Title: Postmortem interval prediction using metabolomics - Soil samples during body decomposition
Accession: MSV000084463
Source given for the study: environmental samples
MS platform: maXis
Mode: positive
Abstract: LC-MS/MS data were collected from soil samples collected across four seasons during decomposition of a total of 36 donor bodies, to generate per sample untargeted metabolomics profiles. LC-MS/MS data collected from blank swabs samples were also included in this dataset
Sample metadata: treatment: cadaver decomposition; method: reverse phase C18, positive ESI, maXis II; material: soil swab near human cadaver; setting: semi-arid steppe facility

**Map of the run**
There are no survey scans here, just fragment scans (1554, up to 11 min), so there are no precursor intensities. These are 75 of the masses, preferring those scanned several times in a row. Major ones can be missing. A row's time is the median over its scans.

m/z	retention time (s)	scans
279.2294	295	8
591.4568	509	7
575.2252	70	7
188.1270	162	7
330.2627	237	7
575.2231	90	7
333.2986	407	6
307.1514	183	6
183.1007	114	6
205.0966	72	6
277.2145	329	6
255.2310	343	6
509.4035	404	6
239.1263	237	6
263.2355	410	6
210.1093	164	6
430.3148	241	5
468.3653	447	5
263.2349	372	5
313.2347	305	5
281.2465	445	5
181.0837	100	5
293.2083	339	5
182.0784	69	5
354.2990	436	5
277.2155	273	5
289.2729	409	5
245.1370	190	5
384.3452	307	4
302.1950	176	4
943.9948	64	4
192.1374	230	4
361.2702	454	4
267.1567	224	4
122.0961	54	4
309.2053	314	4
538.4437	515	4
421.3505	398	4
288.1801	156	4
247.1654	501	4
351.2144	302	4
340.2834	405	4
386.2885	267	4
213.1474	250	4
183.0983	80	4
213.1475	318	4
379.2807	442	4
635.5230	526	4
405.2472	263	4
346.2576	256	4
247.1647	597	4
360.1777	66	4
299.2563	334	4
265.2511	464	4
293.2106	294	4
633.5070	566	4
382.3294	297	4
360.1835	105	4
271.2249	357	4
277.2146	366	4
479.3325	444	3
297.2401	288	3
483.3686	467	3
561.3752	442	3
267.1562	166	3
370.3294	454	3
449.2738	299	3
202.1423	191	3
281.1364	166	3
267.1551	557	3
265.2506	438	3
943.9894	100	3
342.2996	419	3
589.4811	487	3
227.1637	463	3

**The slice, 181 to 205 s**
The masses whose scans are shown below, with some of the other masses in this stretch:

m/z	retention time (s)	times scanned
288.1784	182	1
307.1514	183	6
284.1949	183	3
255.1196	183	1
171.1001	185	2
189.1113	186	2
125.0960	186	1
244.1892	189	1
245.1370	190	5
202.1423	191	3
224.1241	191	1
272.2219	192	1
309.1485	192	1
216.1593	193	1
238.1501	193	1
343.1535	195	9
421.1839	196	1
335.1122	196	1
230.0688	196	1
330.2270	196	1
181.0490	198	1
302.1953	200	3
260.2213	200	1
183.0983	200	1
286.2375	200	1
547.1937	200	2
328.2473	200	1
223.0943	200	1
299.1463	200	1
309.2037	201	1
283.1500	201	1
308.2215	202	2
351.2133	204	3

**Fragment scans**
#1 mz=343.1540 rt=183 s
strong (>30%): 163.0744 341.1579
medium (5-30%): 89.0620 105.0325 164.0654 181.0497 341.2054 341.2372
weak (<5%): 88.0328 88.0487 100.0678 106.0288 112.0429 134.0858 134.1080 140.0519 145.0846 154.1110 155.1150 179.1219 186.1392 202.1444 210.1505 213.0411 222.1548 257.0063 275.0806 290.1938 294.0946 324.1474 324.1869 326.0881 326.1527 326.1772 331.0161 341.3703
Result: [M+H]+ of C20H22O5; best candidate, uncertain: Di(propylene glycol) dibenzoate, CC(COCC(C)OC(=O)c1ccccc1)OC(=O)c1ccccc1. (p = 0.52).
Ranked candidates for C20H22O5 [M+H]+:
Di(propylene glycol) dibenzoate, CC(COCC(C)OC(=O)c1ccccc1)OC(=O)c1ccccc1, p=0.52
2-(2-benzoyloxypropoxy)propyl benzoate, CC(COC(=O)c1ccccc1)OCC(C)OC(=O)c1ccccc1, p=0.06
3-(3-benzoyloxypropoxy)propyl benzoate, O=C(OCCCOCCCOC(=O)c1ccccc1)c1ccccc1, p=0.05
something else, p=0.37

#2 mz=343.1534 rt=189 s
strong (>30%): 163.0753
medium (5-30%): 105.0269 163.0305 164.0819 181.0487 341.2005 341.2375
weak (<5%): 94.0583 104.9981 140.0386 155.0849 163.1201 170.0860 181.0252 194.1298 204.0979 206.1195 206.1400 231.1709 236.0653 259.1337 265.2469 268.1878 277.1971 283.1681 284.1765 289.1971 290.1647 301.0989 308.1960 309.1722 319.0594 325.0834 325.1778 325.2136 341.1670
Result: Tentatively Di(propylene glycol) dibenzoate, CC(COCC(C)OC(=O)c1ccccc1)OC(=O)c1ccccc1 or a related isomer (C20H22O5, [M+H]+). (p = 0.59).
Ranked candidates for C20H22O5 [M+H]+:
Di(propylene glycol) dibenzoate, CC(COCC(C)OC(=O)c1ccccc1)OC(=O)c1ccccc1, p=0.43
something else, p=0.57

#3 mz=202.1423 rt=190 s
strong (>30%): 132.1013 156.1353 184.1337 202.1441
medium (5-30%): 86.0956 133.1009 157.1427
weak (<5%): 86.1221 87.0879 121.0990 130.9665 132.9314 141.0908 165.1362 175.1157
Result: C10H20NO3+; most likely C10H19NO3 as [M+H]+. No structure assigned. (p = 0.83). Likely class: Carboxylic acids and derivatives.
Ranked candidates for C10H19NO3 [M+H]+:
3-methyl-2-(2-methylpropanoylamino)pentanoic acid, CCC(C)C(NC(=O)C(C)C)C(=O)O, p=0.06
C4:0 N-Acyl Leucine, CCCC(=O)NC(CC(C)C)C(=O)O, p=0.04
something else, p=0.90

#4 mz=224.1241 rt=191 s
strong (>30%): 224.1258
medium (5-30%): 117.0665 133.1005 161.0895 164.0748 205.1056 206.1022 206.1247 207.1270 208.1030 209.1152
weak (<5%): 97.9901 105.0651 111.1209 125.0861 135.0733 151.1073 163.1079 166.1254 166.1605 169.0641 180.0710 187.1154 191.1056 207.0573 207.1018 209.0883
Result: Elutes with scan 3, and together they fit one molecule, C10H19NO3, as [M+H]+ there and [M+Na]+ here. The ion is then C10H19NNaO3+.

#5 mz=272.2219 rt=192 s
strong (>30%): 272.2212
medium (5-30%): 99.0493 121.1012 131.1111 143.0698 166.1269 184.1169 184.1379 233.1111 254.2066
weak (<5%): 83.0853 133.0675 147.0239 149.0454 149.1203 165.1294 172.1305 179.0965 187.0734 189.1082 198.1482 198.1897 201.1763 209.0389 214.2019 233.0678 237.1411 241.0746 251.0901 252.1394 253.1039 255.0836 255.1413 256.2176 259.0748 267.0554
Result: Best ion formula, uncertain: C15H30NO3+.

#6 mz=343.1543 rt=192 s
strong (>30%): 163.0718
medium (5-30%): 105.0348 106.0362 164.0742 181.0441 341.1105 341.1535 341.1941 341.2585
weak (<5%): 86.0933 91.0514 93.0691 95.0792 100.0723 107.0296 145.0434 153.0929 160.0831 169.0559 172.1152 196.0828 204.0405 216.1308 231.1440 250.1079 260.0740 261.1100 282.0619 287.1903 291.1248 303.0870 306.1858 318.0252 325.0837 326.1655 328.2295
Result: Best ion formula, uncertain: C20H23O5+. Some main peaks are unassigned, so the spectrum may be mixed.

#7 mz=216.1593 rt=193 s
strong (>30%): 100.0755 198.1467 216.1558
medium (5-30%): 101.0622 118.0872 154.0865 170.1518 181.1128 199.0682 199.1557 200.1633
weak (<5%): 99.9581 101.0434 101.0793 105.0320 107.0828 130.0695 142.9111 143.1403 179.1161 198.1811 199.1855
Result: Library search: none. Formula candidates: C11H22NO3+ 0.93. Top candidate: [M+H]+ of C11H21NO3. Small ions: 118.0872 C5H12NO2+.

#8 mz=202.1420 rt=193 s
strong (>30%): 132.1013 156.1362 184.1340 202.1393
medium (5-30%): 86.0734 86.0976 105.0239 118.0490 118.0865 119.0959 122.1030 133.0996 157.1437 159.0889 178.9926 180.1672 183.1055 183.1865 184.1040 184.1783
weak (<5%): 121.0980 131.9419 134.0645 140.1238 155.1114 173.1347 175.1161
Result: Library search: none. No confident formula. Losses from the precursor: CH2O2 to 156.1362. Small ions: 118.0865 C5H12NO2+, 118.0490 C4H8NO3+.

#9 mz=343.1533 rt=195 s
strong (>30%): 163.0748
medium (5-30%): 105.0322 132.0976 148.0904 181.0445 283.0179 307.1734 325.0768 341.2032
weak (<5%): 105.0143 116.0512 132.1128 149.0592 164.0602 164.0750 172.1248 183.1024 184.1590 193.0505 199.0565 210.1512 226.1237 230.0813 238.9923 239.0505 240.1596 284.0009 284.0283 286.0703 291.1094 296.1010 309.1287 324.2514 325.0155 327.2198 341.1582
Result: Likely Di(propylene glycol) dibenzoate, CC(COCC(C)OC(=O)c1ccccc1)OC(=O)c1ccccc1 or a close isomer (C20H22O5, [M+H]+). (p = 0.75).
Ranked candidates for C20H22O5 [M+H]+:
Di(propylene glycol) dibenzoate, CC(COCC(C)OC(=O)c1ccccc1)OC(=O)c1ccccc1, p=0.43
3-(3-benzoyloxypropoxy)propyl benzoate, O=C(OCCCOCCCOC(=O)c1ccccc1)c1ccccc1, p=0.05
2-(2-benzoyloxypropoxy)propyl benzoate, CC(COC(=O)c1ccccc1)OCC(C)OC(=O)c1ccccc1, p=0.04
something else, p=0.48

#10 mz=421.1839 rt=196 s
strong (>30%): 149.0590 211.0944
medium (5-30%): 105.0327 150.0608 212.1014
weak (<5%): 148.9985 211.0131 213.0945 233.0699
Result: The ion is C22H29O8+. (p = 1.00)

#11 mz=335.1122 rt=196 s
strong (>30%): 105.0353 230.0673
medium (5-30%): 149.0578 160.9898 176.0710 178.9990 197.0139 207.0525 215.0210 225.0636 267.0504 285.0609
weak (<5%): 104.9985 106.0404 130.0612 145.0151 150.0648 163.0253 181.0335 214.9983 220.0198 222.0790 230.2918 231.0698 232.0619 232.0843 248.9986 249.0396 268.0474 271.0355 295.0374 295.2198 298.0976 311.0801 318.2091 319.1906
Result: Likely metal adduct ion. (p = 0.66)

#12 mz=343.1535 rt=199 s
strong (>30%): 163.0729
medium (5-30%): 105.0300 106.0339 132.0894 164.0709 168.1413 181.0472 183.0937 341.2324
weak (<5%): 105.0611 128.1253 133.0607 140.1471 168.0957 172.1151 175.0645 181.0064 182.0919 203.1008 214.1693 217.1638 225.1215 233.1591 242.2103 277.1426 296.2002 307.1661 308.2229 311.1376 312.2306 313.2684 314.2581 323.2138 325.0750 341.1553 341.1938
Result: The ion is C20H23O5+. A better scan would help confirm this. Some main peaks are unassigned, so the spectrum may be mixed.

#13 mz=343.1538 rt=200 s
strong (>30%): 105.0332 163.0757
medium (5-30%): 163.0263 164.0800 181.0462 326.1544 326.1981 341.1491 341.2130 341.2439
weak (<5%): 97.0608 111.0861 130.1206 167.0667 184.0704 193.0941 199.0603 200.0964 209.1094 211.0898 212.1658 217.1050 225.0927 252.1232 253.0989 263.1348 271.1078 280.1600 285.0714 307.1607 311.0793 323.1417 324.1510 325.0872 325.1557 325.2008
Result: [M+H]+ of C20H22O5; best candidate, uncertain: Di(propylene glycol) dibenzoate, CC(COCC(C)OC(=O)c1ccccc1)OC(=O)c1ccccc1. (p = 0.60). Likely class: Benzene and substituted derivatives.
Ranked candidates for C20H22O5 [M+H]+:
Di(propylene glycol) dibenzoate, CC(COCC(C)OC(=O)c1ccccc1)OC(=O)c1ccccc1, p=0.60
2-(2-benzoyloxypropoxy)propyl benzoate, CC(COC(=O)c1ccccc1)OCC(C)OC(=O)c1ccccc1, p=0.07
3-(3-benzoyloxypropoxy)propyl benzoate, O=C(OCCCOCCCOC(=O)c1ccccc1)c1ccccc1, p=0.06
something else, p=0.27

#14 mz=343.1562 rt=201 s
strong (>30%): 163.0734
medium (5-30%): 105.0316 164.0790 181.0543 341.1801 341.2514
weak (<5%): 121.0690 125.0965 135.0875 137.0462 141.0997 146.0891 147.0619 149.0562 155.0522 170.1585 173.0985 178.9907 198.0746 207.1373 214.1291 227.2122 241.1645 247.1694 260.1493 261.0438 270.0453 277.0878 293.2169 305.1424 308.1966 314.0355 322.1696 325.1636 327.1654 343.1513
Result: Best ion formula, uncertain: C20H23O5+. (p = 0.58).
Ranked candidates for C20H22O5 [M+H]+:
Di(propylene glycol) dibenzoate, CC(COCC(C)OC(=O)c1ccccc1)OC(=O)c1ccccc1, p=0.43
something else, p=0.57

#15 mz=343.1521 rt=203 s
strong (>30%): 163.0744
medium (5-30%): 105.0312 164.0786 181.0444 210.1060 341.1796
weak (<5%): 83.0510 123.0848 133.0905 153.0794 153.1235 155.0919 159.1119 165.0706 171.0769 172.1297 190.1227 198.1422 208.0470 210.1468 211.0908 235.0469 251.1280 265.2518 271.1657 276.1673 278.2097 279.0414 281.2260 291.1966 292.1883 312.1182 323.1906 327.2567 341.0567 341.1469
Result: Likely Di(propylene glycol) dibenzoate, CC(COCC(C)OC(=O)c1ccccc1)OC(=O)c1ccccc1 or a close isomer (C20H22O5, [M+H]+). (p = 0.75).
Ranked candidates for C20H22O5 [M+H]+:
Di(propylene glycol) dibenzoate, CC(COCC(C)OC(=O)c1ccccc1)OC(=O)c1ccccc1, p=0.43
2-(2-benzoyloxypropoxy)propyl benzoate, CC(COC(=O)c1ccccc1)OCC(C)OC(=O)c1ccccc1, p=0.03
something else, p=0.54

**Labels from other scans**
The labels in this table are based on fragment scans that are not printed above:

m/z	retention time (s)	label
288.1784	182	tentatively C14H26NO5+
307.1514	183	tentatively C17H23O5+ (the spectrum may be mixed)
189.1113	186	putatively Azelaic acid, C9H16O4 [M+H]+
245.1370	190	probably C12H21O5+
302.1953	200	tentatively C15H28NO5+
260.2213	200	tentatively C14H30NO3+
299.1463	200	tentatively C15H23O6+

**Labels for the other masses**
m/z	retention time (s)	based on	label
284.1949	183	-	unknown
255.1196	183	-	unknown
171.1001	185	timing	probably [M+H-H2O]+ of the molecule that gives 189.1113 (putatively Azelaic acid)
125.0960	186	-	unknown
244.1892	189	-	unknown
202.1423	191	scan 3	probably C10H19NO3 [M+H]+
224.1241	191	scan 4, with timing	probably [M+Na]+ of the molecule that gives 202.1423 (C10H19NO3)
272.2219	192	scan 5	tentatively C15H30NO3+
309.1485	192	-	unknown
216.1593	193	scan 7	unknown
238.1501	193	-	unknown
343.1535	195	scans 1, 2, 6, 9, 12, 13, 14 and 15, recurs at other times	likely Di(propylene glycol) dibenzoate or an isomer, C20H22O5 [M+H]+, usually a lab contaminant (perhaps background, or a peak's tail)
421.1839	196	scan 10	C22H29O8+
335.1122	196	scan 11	probably a metal adduct ion
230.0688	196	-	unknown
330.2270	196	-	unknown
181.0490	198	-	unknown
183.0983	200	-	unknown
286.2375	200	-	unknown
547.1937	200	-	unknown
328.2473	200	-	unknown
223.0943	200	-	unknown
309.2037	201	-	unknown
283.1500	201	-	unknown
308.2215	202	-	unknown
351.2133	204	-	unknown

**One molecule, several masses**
- At 186 s, 2 masses probably come from one molecule, putatively Azelaic acid (C9H16O4): 189.1113 [M+H]+ and 171.1001 [M+H-H2O]+.
- At 191 s, 2 masses probably come from one molecule, C10H19NO3: 202.1423 [M+H]+ and 224.1241 [M+Na]+.